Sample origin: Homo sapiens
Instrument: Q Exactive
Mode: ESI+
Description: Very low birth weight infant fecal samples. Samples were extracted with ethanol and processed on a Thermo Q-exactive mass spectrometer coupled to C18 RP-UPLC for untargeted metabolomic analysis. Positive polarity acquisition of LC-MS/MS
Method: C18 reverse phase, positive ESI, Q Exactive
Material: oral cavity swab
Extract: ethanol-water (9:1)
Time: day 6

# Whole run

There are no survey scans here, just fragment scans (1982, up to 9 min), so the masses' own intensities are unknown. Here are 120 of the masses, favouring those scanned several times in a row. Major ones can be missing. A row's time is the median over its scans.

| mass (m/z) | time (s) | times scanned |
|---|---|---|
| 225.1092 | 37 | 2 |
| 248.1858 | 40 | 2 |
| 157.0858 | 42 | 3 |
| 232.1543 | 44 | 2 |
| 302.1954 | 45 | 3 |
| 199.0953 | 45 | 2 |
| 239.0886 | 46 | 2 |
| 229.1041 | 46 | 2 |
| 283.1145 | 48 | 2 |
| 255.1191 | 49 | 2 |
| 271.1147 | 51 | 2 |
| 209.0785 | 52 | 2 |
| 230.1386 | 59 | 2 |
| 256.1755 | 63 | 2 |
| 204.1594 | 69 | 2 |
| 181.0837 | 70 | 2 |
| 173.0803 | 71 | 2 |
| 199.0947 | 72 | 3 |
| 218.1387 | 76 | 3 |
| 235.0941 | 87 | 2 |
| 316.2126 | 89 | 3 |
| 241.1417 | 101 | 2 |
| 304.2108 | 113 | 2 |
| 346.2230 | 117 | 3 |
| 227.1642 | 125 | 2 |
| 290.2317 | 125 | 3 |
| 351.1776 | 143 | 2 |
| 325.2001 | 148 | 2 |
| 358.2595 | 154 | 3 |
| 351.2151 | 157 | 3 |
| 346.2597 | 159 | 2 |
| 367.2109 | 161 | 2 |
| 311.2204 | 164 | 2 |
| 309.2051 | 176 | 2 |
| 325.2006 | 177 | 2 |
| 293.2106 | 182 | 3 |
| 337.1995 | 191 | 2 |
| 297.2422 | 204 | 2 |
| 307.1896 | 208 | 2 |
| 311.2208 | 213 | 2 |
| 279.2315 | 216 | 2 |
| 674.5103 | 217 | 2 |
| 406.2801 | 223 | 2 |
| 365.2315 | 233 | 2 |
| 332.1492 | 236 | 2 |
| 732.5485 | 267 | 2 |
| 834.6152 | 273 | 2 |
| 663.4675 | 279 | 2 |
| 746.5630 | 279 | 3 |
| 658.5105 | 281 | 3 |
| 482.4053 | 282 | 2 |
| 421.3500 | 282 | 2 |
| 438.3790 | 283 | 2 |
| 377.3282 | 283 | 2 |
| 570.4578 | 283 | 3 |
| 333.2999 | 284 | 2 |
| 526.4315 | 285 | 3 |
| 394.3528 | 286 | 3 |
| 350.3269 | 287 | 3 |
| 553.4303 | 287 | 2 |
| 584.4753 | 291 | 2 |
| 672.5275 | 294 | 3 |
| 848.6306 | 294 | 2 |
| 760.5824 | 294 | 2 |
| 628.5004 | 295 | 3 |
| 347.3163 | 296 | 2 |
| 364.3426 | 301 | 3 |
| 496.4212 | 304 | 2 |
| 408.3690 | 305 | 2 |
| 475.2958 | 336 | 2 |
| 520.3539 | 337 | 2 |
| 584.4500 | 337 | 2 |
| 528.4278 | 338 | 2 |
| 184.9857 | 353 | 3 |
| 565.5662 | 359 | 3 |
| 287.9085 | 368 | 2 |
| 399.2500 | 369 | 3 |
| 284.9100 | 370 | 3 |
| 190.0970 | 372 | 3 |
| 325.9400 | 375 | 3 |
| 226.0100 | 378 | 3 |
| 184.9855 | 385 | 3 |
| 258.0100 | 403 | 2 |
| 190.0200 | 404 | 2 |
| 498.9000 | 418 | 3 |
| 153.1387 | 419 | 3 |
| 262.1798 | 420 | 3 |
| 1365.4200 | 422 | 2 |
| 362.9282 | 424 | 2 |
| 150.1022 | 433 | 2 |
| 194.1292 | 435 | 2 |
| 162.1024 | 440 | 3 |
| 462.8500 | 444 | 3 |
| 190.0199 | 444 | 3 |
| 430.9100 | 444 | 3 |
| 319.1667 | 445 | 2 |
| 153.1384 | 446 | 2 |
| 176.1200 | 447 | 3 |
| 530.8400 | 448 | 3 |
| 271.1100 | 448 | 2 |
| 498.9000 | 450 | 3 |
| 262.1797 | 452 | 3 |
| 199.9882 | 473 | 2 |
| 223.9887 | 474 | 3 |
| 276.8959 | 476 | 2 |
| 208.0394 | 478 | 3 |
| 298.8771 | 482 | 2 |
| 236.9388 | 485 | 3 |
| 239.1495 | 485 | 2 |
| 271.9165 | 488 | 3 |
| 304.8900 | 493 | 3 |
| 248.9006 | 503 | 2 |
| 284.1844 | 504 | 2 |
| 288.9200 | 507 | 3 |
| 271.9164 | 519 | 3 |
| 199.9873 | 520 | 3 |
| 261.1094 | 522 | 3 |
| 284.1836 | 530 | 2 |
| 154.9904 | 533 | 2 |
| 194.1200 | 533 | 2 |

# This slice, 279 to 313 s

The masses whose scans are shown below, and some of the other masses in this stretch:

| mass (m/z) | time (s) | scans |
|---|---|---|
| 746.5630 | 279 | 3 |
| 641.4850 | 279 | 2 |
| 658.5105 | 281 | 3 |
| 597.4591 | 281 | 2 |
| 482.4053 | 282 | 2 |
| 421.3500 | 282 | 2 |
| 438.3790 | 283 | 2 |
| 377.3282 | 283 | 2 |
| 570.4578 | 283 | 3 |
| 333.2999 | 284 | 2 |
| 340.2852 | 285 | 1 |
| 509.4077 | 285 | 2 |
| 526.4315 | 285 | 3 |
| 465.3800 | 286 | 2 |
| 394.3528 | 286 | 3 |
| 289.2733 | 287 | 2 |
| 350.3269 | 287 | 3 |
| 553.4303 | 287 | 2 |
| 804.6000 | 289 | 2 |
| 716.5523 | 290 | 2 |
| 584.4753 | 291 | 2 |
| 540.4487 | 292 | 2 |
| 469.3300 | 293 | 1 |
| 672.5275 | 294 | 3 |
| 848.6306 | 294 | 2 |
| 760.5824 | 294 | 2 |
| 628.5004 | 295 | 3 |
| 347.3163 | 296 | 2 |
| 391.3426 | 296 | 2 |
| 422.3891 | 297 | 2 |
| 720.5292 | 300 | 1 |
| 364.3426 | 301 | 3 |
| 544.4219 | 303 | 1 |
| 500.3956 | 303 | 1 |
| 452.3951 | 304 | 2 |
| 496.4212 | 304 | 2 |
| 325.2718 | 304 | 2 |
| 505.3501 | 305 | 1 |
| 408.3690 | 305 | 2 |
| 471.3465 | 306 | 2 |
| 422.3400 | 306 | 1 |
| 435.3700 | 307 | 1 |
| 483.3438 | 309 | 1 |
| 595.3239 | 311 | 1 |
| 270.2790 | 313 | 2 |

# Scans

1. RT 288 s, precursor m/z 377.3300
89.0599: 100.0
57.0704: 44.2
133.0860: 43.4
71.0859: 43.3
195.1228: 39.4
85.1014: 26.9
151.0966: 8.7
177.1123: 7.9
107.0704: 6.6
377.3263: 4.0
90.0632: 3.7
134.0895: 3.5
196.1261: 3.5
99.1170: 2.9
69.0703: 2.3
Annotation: Fragments with one fitting formula: 107.0704 C4H11O3+, 89.0599 C4H9O2+, 85.1014 C6H13+, 71.0859 C5H11+, 57.0704 C4H9+. Often a marker: 89.0599 (polyethylene glycol unit); isomers are possible.

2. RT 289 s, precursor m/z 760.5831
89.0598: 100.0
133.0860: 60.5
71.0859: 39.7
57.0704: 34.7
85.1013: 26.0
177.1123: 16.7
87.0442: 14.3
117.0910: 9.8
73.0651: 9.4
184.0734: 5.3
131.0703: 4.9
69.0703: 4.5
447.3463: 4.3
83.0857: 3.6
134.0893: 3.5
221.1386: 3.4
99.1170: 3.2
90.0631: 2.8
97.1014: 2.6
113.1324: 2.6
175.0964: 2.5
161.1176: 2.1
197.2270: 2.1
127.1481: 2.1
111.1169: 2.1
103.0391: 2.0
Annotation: Tentatively CCCCCCCCCCCCCCOCCOCCOCCOCCOCCOCCOCCOCCOCCOCCOCCOCCO or a related isomer (C38H78O13, [M+NH4]+). (p = 0.53). Class: Organooxygen compounds.
Peaks:
- 57.0704: C4H9+
- 69.0703: C5H9+
- 71.0859: C5H11+
- 73.0651: C4H9O+
- 85.1013: C6H13+
- 87.0442: C4H7O2+
- 89.0598: C4H9O2+
- 117.0910: C6H13O2+
- 131.0703: C6H11O3+
- 133.0860: C6H13O3+
- 177.1123: C8H17O4+

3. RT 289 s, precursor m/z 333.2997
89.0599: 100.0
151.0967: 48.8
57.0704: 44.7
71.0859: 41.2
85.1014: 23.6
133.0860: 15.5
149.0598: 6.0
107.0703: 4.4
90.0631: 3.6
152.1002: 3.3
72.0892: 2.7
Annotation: Tentatively 2-[2-(2-tridecoxyethoxy)ethoxy]ethanol, CCCCCCCCCCCCCOCCOCCOCCO or a related isomer (C19H40O4, [M+H]+). (p = 0.65).
Peaks:
- 57.0704: C4H9+
- 71.0859: C5H11+
- 85.1014: C6H13+
- 107.0703: C4H11O3+
- 151.0967: C6H15O4+

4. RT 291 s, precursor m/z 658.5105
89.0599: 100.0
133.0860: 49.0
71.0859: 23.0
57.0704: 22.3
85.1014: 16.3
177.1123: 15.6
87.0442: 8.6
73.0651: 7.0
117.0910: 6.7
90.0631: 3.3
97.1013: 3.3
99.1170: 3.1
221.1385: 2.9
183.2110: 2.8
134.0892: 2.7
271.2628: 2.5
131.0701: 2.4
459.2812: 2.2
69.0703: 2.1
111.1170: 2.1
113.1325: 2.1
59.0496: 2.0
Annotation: Tentatively C13-Alcohol-10-ethoxylate, CCCCCCCCCCCCCOCCOCCOCCOCCOCCOCCOCCOCCOCCOCCO or a related isomer (C33H68O11, [M+NH4]+). (p = 0.53). Class: Organooxygen compounds.
Chance of each structure for C33H68O11 [M+NH4]+:
- C13-Alcohol-10-ethoxylate, CCCCCCCCCCCCCOCCOCCOCCOCCOCCOCCOCCOCCOCCOCCO (38%)
- CC(C)CCCCCCCCCCOCCOCCOCCOCCOCCOCCOCCOCCOCCOCCO (4%)
- something else (58%)
Peaks:
- 57.0704: C4H9+
- 71.0859: C5H11+
- 73.0651: C4H9O+
- 85.1014: C6H13+
- 87.0442: C4H7O2+
- 89.0599: C4H9O2+
- 117.0910: C6H13O2+
- 133.0860: C6H13O3+
- 177.1123: C8H17O4+

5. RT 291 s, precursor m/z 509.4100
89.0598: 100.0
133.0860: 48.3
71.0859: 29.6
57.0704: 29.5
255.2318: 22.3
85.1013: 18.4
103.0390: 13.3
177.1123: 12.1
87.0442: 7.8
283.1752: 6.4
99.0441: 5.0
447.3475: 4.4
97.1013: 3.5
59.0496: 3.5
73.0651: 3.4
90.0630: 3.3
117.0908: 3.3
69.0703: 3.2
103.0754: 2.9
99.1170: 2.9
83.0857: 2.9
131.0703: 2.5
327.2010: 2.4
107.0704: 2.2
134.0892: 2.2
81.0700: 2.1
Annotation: Fragments with one fitting formula: 103.0390 C4H7O3+, 89.0598 C4H9O2+, 87.0442 C4H7O2+, 85.1013 C6H13+, 71.0859 C5H11+, 57.0704 C4H9+. Often a marker: 89.0598 (polyethylene glycol unit); isomers are possible.

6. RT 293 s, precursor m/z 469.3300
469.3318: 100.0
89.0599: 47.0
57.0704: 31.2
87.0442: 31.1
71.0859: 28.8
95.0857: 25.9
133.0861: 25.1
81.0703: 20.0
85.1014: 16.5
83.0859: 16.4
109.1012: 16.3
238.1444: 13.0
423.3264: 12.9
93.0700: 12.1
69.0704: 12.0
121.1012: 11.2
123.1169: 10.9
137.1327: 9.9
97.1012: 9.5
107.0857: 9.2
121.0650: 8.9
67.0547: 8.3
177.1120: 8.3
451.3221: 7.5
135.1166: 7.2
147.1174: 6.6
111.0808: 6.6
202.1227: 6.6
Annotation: C28H46NaO4+; most likely C28H46O4 as [M+Na]+. No structure assigned. (p = 0.74).
Peaks:
- 57.0704: C4H9+
- 67.0547: C5H7+
- 69.0704: C5H9+
- 71.0859: C5H11+
- 81.0703: C6H9+
- 83.0859: C6H11+
- 85.1014: C6H13+
- 87.0442: C4H7O2+
- 93.0700: C7H9+
- 95.0857: C7H11+
- 97.1012: C7H13+
- 107.0857: C8H11+
- 109.1012: C8H13+
- 111.0808: C7H11O+
- 121.0650: C8H9O+
- 121.1012: C9H13+
- 123.1169: C9H15+
- 135.1166: C10H15+
- 137.1327: C10H17+
- 147.1174: C11H15+
- 423.3264: C27H44NaO2+
- 469.3318: C28H46NaO4+ (precursor)

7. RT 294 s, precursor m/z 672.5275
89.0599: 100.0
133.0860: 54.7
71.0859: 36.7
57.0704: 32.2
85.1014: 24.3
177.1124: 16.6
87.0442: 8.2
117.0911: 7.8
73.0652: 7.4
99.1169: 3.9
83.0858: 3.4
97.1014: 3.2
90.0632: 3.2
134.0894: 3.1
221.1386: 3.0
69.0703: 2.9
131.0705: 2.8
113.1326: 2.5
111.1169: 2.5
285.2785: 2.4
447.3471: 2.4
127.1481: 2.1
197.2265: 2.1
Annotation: Tentatively CCCCCCCCCCCCCCOCCOCCOCCOCCOCCOCCOCCOCCOCCOCCO or a related isomer (C34H70O11, [M+NH4]+). (p = 0.59). Class: Organooxygen compounds.
Peaks:
- 57.0704: C4H9+
- 71.0859: C5H11+
- 73.0652: C4H9O+
- 85.1014: C6H13+
- 87.0442: C4H7O2+
- 89.0599: C4H9O2+
- 117.0911: C6H13O2+
- 133.0860: C6H13O3+
- 177.1124: C8H17O4+

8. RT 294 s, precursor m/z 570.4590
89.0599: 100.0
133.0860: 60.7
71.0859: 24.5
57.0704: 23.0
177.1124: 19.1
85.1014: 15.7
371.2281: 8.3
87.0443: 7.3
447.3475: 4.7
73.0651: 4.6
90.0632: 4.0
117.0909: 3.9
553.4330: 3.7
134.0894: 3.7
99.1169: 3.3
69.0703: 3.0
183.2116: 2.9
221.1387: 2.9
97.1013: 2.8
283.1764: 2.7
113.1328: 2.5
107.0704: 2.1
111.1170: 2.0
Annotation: Tentatively CCCCCCCCCCCCCOCCOCCOCCOCCOCCOCCOCCOCCO or a related isomer (C29H60O9, [M+NH4]+). (p = 0.53).
Peaks:
- 57.0704: C4H9+
- 71.0859: C5H11+
- 73.0651: C4H9O+
- 85.1014: C6H13+
- 87.0443: C4H7O2+
- 89.0599: C4H9O2+
- 133.0860: C6H13O3+
- 177.1124: C8H17O4+
- 371.2281: C16H35O9+

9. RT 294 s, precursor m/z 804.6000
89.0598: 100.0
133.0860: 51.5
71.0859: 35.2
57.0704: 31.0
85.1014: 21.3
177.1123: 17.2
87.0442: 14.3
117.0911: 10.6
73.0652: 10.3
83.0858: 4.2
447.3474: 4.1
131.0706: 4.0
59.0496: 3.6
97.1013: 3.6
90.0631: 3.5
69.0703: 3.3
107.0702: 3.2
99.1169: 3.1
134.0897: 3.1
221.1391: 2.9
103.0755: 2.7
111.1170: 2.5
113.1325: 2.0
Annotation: Tentatively CCCCCCCCCCCCCCOCCOCCOCCOCCOCCOCCOCCOCCOCCOCCOCCOCCOCCO or a related isomer (C40H82O14, [M+NH4]+). (p = 0.52).
Peaks:
- 57.0704: C4H9+
- 71.0859: C5H11+
- 73.0652: C4H9O+
- 83.0858: C6H11+
- 85.1014: C6H13+
- 87.0442: C4H7O2+
- 89.0598: C4H9O2+
- 117.0911: C6H13O2+
- 133.0860: C6H13O3+
- 177.1123: C8H17O4+

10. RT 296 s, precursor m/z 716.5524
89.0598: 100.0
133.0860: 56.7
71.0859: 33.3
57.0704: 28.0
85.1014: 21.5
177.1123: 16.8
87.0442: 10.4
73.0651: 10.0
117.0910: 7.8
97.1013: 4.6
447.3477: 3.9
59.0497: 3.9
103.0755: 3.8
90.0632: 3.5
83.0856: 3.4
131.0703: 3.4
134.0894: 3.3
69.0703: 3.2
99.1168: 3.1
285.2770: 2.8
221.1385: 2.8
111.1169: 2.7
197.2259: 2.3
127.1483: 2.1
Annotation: Tentatively CCCCCCCCCCCCCCOCCOCCOCCOCCOCCOCCOCCOCCOCCOCCOCCO or a related isomer (C36H74O12, [M+NH4]+). (p = 0.56).
Peaks:
- 57.0704: C4H9+
- 71.0859: C5H11+
- 73.0651: C4H9O+
- 85.1014: C6H13+
- 87.0442: C4H7O2+
- 89.0598: C4H9O2+
- 97.1013: C7H13+
- 117.0910: C6H13O2+
- 133.0860: C6H13O3+
- 177.1123: C8H17O4+

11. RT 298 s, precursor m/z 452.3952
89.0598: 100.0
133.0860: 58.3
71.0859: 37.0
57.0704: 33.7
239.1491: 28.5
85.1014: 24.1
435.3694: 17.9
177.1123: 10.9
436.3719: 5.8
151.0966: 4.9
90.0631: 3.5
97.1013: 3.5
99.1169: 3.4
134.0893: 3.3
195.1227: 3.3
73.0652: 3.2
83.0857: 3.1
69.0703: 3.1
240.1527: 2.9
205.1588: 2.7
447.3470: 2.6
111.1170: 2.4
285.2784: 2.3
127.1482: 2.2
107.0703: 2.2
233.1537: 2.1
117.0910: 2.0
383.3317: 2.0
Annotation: Tentatively CCCCCCCCCCCCCCOCCOCCOCCOCCOCCO or a related isomer (C24H50O6, [M+NH4]+). (p = 0.55).
Peaks:
- 57.0704: C4H9+
- 71.0859: C5H11+
- 85.1014: C6H13+
- 151.0966: C6H15O4+
- 239.1491: C10H23O6+
- 435.3694: C24H51O6+

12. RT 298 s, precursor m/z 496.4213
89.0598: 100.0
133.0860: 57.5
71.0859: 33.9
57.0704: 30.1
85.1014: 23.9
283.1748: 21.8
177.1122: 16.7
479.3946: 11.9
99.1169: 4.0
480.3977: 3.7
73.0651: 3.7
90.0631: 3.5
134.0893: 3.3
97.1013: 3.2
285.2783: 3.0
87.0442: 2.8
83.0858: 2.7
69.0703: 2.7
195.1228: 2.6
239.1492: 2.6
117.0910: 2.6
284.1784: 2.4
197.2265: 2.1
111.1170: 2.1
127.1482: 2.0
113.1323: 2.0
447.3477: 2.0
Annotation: Tentatively 3,6,9,12,15,18-Hexaoxadotriacontan-1-ol, CCCCCCCCCCCCCCOCCOCCOCCOCCOCCOCCO or a related isomer (C26H54O7, [M+NH4]+). (p = 0.58).
Peaks:
- 57.0704: C4H9+
- 71.0859: C5H11+
- 85.1014: C6H13+
- 283.1748: C12H27O7+
- 479.3946: C26H55O7+

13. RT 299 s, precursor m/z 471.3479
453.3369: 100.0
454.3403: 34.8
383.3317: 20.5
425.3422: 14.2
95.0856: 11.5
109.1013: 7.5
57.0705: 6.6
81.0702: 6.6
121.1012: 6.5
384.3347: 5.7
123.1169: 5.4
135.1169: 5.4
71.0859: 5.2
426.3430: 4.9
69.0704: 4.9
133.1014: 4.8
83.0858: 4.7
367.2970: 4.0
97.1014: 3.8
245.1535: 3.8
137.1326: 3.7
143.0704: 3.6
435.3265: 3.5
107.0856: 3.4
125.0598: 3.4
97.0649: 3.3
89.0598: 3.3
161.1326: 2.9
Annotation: C30H47O4+; most likely C30H46O4 as [M+H]+. No structure assigned. A better scan would help confirm this. (p = 0.81).
Peaks:
- 57.0705: C4H9+
- 69.0704: C5H9+
- 71.0859: C5H11+
- 81.0702: C6H9+
- 83.0858: C6H11+
- 95.0856: C7H11+
- 109.1013: C8H13+
- 121.1012: C9H13+
- 123.1169: C9H15+
- 133.1014: C10H13+
- 135.1169: C10H15+
- 383.3317: C27H43O+
- 425.3422: C29H45O2+
- 453.3369: C30H45O3+

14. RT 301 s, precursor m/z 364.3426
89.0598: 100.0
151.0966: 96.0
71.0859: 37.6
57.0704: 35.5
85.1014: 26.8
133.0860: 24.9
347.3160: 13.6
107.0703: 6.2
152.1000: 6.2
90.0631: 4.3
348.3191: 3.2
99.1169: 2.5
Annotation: [M+NH4]+ of C20H42O4; probably 2-[2-(2-tetradecoxyethoxy)ethoxy]ethanol, CCCCCCCCCCCCCCOCCOCCOCCO or a near isomer. (p = 0.70). Class: Organooxygen compounds.
Peaks:
- 57.0704: C4H9+
- 71.0859: C5H11+
- 85.1014: C6H13+
- 107.0703: C4H11O3+
- 151.0966: C6H15O4+
- 347.3160: C20H43O4+

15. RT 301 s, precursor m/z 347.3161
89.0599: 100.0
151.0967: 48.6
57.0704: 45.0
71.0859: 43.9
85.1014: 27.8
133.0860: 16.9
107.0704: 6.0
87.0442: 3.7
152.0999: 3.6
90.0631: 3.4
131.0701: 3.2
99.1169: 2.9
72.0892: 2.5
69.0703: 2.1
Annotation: [M+H]+ of C20H42O4; probably 2-[2-(2-tetradecoxyethoxy)ethoxy]ethanol, CCCCCCCCCCCCCCOCCOCCOCCO or a near isomer. (p = 0.71).
Peaks:
- 57.0704: C4H9+
- 71.0859: C5H11+
- 85.1014: C6H13+
- 107.0704: C4H11O3+
- 151.0967: C6H15O4+

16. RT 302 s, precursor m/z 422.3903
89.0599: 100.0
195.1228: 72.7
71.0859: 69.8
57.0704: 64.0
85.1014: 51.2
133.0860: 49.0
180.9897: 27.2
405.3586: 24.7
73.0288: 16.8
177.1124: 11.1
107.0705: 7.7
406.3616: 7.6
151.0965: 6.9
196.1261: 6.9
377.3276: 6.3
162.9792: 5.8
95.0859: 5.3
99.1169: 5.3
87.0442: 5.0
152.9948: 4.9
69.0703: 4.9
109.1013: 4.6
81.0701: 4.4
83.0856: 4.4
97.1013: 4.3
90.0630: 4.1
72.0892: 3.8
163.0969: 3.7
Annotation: Fragments with one fitting formula: 107.0705 C4H11O3+, 99.1169 C7H15+, 95.0859 C7H11+, 89.0599 C4H9O2+, 85.1014 C6H13+, 73.0288 C3H5O2+, 71.0859 C5H11+, 57.0704 C4H9+. Often a marker: 89.0599 (polyethylene glycol unit); isomers are possible.

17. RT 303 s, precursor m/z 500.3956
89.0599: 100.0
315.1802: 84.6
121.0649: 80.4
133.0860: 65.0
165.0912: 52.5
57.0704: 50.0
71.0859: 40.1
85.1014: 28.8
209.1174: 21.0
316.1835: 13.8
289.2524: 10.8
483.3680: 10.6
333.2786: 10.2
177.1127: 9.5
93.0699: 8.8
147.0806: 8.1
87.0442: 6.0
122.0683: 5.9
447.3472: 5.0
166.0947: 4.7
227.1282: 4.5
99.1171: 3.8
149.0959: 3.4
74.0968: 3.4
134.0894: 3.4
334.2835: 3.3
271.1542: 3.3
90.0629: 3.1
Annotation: Tentatively CCCCCCCCCCCCc1ccc(OCCOCCOCCOCCOCCO)cc1 or a related isomer (C28H50O6, [M+NH4]+). (p = 0.51).
Chance of each structure for C28H50O6 [M+NH4]+:
- CCCCCCCCCCCCc1ccc(OCCOCCOCCOCCOCCO)cc1 (17%)
- CCCCCCCCCC(C)(C)c1ccc(OCCOCCOCCOCCOCCO)cc1 (in silico) (5%)
- something else (78%)
Peaks:
- 57.0704: C4H9+
- 71.0859: C5H11+
- 85.1014: C6H13+
- 87.0442: C4H7O2+
- 93.0699: C7H9+
- 121.0649: C8H9O+
- 147.0806: C10H11O+
- 165.0912: C10H13O2+
- 209.1174: C12H17O3+
- 227.1282: C12H19O4+
- 315.1802: C16H27O6+
- 447.3472: C28H47O4+
- 483.3680: C28H51O6+

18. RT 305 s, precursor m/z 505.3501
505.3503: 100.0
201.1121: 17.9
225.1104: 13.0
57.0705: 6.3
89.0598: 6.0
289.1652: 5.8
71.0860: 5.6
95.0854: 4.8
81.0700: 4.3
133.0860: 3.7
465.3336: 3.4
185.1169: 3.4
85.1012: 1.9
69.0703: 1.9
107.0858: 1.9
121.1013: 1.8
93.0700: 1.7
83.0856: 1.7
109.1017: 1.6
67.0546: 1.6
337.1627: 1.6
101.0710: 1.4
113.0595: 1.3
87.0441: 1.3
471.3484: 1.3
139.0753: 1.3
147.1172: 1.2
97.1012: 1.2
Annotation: Appears at about the same time as scan 17, and together they fit one molecule, C28H50O6, as [M+NH4]+ there and [M+Na]+ here. That would make the ion C28H50NaO6+.
Peaks:
- 57.0705: C4H9+
- 67.0546: C5H7+
- 69.0703: C5H9+
- 71.0860: C5H11+
- 81.0700: C6H9+
- 83.0856: C6H11+
- 85.1012: C6H13+
- 87.0441: C4H7O2+
- 93.0700: C7H9+
- 95.0854: C7H11+
- 97.1012: C7H13+
- 107.0858: C8H11+
- 109.1017: C8H13+
- 113.0595: C6H9O2+
- 121.1013: C9H13+
- 139.0753: C8H11O2+
- 147.1172: C11H15+
- 185.1169: C10H17O3+
- 201.1121: C10H17O4+
- 225.1104: C10H18NaO4+
- 289.1652: C14H25O6+
- 337.1627: C16H26NaO6+
- 505.3503: C28H50NaO6+ (precursor)

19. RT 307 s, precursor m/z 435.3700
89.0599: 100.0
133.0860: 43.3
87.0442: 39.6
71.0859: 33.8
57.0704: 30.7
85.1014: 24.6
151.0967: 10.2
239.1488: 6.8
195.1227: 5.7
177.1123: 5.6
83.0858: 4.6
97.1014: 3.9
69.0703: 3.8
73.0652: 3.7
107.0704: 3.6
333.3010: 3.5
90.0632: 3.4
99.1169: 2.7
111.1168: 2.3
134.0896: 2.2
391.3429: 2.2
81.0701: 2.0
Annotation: Appears at about the same time as scan 11, and together they fit one molecule, C24H50O6, as [M+NH4]+ there and [M+H]+ here. Tentatively CCCCCCCCCCCCCCOCCOCCOCCOCCOCCO or a related isomer (C24H50O6, [M+H]+). (p = 0.53).
Peaks:
- 57.0704: C4H9+
- 71.0859: C5H11+
- 83.0858: C6H11+
- 85.1014: C6H13+
- 87.0442: C4H7O2+
- 151.0967: C6H15O4+
- 195.1227: C8H19O5+
- 239.1488: C10H23O6+

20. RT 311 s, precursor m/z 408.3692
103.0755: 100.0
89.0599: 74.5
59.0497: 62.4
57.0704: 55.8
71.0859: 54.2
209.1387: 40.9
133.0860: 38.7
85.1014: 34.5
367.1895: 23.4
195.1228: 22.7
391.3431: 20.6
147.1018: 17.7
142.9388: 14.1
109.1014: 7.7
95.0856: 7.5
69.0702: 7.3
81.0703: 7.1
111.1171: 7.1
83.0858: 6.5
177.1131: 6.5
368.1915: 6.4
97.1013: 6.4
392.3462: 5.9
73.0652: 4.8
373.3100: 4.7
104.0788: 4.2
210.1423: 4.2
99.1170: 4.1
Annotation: Tentatively 1-[2-[2-[2-(2-methoxyethoxy)ethoxy]ethoxy]ethoxy]tridecane, CCCCCCCCCCCCCOCCOCCOCCOCCOC or a related isomer (C22H46O5, [M+NH4]+). (p = 0.70). Class: Organooxygen compounds.
Peaks:
- 57.0704: C4H9+
- 59.0497: C3H7O+
- 69.0702: C5H9+
- 71.0859: C5H11+
- 73.0652: C4H9O+
- 81.0703: C6H9+
- 83.0858: C6H11+
- 85.1014: C6H13+
- 95.0856: C7H11+
- 97.1013: C7H13+
- 99.1170: C7H15+
- 103.0755: C5H11O2+
- 109.1014: C8H13+
- 111.1171: C8H15+
- 147.1018: C7H15O3+
- 195.1228: C8H19O5+
- 209.1387: C9H21O5+
- 391.3431: C22H47O5+

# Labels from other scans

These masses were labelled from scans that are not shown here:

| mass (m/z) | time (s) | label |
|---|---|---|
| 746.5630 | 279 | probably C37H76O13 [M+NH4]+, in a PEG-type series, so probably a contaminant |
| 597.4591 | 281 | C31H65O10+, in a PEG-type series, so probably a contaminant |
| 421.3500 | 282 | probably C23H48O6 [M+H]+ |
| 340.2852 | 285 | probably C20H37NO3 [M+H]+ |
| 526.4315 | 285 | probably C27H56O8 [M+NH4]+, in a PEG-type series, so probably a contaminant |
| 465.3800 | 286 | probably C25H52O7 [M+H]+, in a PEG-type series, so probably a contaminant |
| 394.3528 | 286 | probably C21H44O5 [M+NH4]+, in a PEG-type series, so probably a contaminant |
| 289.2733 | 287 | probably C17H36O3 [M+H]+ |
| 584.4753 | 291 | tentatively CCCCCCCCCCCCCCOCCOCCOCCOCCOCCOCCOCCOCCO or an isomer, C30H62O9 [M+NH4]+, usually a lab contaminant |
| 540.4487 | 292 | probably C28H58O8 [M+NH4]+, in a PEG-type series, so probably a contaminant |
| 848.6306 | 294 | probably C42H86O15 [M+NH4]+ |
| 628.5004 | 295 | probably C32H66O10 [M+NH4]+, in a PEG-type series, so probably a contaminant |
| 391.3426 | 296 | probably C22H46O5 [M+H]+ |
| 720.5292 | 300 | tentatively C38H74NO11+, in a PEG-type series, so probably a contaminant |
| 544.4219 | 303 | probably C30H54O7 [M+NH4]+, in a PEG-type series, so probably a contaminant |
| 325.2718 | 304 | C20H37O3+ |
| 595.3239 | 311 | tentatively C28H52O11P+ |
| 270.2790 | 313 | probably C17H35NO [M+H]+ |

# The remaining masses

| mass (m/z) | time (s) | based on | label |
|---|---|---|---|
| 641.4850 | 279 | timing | probably [M+H]+ of the molecule that gives 658.5105 (tentatively C13-Alcohol-10-ethoxylate or an isomer), usually a lab contaminant |
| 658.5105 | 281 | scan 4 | tentatively C13-Alcohol-10-ethoxylate or an isomer, C33H68O11 [M+NH4]+, usually a lab contaminant |
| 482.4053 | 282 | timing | probably [M+NH4]+ of the molecule that gives 465.3800 (C25H52O7), in a PEG-type series, so probably a contaminant |
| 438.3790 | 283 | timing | probably [M+NH4]+ of the molecule that gives 421.3500 (C23H48O6) |
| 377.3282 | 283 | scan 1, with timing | probably [M+H]+ of the molecule that gives 394.3528 (C21H44O5), in a PEG-type series, so probably a contaminant |
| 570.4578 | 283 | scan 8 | tentatively CCCCCCCCCCCCCOCCOCCOCCOCCOCCOCCOCCOCCO or an isomer, C29H60O9 [M+NH4]+, usually a lab contaminant |
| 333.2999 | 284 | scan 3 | tentatively 2-[2-(2-tridecoxyethoxy)ethoxy]ethanol or an isomer, C19H40O4 [M+H]+, usually a lab contaminant |
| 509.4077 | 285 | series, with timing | probably [M+H]+ of the molecule that gives 526.4315 (C27H56O8), in a PEG-type series, so probably a contaminant |
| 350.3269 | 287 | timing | probably [M+NH4]+ of the molecule that gives 333.2999 (tentatively 2-[2-(2-tridecoxyethoxy)ethoxy]ethanol or an isomer), usually a lab contaminant |
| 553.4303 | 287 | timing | probably [M+H]+ of the molecule that gives 570.4578 (tentatively CCCCCCCCCCCCCOCCOCCOCCOCCOCCOCCOCCOCCO or an isomer), usually a lab contaminant |
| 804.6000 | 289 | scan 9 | tentatively CCCCCCCCCCCCCCOCCOCCOCCOCCOCCOCCOCCOCCOCCOCCOCCOCCOCCO or an isomer, C40H82O14 [M+NH4]+, usually a lab contaminant |
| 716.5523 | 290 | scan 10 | tentatively CCCCCCCCCCCCCCOCCOCCOCCOCCOCCOCCOCCOCCOCCOCCOCCO or an isomer, C36H74O12 [M+NH4]+, usually a lab contaminant |
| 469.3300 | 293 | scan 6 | probably C28H46O4 [M+Na]+ |
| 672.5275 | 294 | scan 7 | tentatively CCCCCCCCCCCCCCOCCOCCOCCOCCOCCOCCOCCOCCOCCOCCO or an isomer, C34H70O11 [M+NH4]+, usually a lab contaminant |
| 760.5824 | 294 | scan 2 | tentatively CCCCCCCCCCCCCCOCCOCCOCCOCCOCCOCCOCCOCCOCCOCCOCCOCCO or an isomer, C38H78O13 [M+NH4]+, usually a lab contaminant |
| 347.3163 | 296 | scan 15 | likely 2-[2-(2-tetradecoxyethoxy)ethoxy]ethanol or an isomer, C20H42O4 [M+H]+, usually a lab contaminant |
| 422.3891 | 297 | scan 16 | no label |
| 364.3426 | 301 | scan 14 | likely 2-[2-(2-tetradecoxyethoxy)ethoxy]ethanol or an isomer, C20H42O4 [M+NH4]+, usually a lab contaminant |
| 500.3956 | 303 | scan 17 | tentatively CCCCCCCCCCCCc1ccc(OCCOCCOCCOCCOCCO)cc1 or an isomer, C28H50O6 [M+NH4]+, usually a lab contaminant |
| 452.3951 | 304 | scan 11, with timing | probably [M+NH4]+ of the molecule that gives 435.3700 (tentatively CCCCCCCCCCCCCCOCCOCCOCCOCCOCCO or an isomer), usually a lab contaminant |
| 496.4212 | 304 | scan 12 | tentatively 3,6,9,12,15,18-Hexaoxadotriacontan-1-ol or an isomer, C26H54O7 [M+NH4]+, usually a lab contaminant |
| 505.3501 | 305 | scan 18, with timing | probably [M+Na]+ of the molecule that gives 500.3956 (tentatively CCCCCCCCCCCCc1ccc(OCCOCCOCCOCCOCCO)cc1 or an isomer), usually a lab contaminant |
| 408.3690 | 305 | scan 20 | tentatively 1-[2-[2-[2-(2-methoxyethoxy)ethoxy]ethoxy]ethoxy]tridecane or an isomer, C22H46O5 [M+NH4]+, usually a lab contaminant |
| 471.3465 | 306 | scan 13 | probably C30H46O4 [M+H]+ |
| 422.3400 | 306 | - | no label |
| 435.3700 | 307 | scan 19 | tentatively CCCCCCCCCCCCCCOCCOCCOCCOCCOCCO or an isomer, C24H50O6 [M+H]+, usually a lab contaminant |
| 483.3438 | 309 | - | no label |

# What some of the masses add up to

- At 281 s, 2 masses probably come from one molecule, tentatively C13-Alcohol-10-ethoxylate or an isomer (C33H68O11), usually a lab contaminant: 658.5105 [M+NH4]+ and 641.4850 [M+H]+.
- At 282 s, 2 masses probably come from one molecule, C23H48O6: 421.3500 [M+H]+ and 438.3790 [M+NH4]+.
- At 283 s, 2 masses probably come from one molecule, tentatively CCCCCCCCCCCCCOCCOCCOCCOCCOCCOCCOCCOCCO or an isomer (C29H60O9), usually a lab contaminant: 570.4578 [M+NH4]+ and 553.4303 [M+H]+.
- At 284 s, 2 masses probably come from one molecule, tentatively 2-[2-(2-tridecoxyethoxy)ethoxy]ethanol or an isomer (C19H40O4), usually a lab contaminant: 333.2999 [M+H]+ and 350.3269 [M+NH4]+.
- At 285 s, 2 masses probably come from one molecule, C27H56O8, in a PEG-type series, so probably a contaminant: 526.4315 [M+NH4]+ and 509.4077 [M+H]+.
- At 286 s, 2 masses probably come from one molecule, C25H52O7, in a PEG-type series, so probably a contaminant: 465.3800 [M+H]+ and 482.4053 [M+NH4]+.
- At 286 s, 2 masses probably come from one molecule, C21H44O5, in a PEG-type series, so probably a contaminant: 394.3528 [M+NH4]+ and 377.3282 [M+H]+.
- At 303 s, 2 masses probably come from one molecule, tentatively CCCCCCCCCCCCc1ccc(OCCOCCOCCOCCOCCO)cc1 or an isomer (C28H50O6), usually a lab contaminant: 500.3956 [M+NH4]+ and 505.3501 [M+Na]+.
- At 307 s, 2 masses probably come from one molecule, tentatively CCCCCCCCCCCCCCOCCOCCOCCOCCOCCO or an isomer (C24H50O6), usually a lab contaminant: 435.3700 [M+H]+ and 452.3951 [M+NH4]+.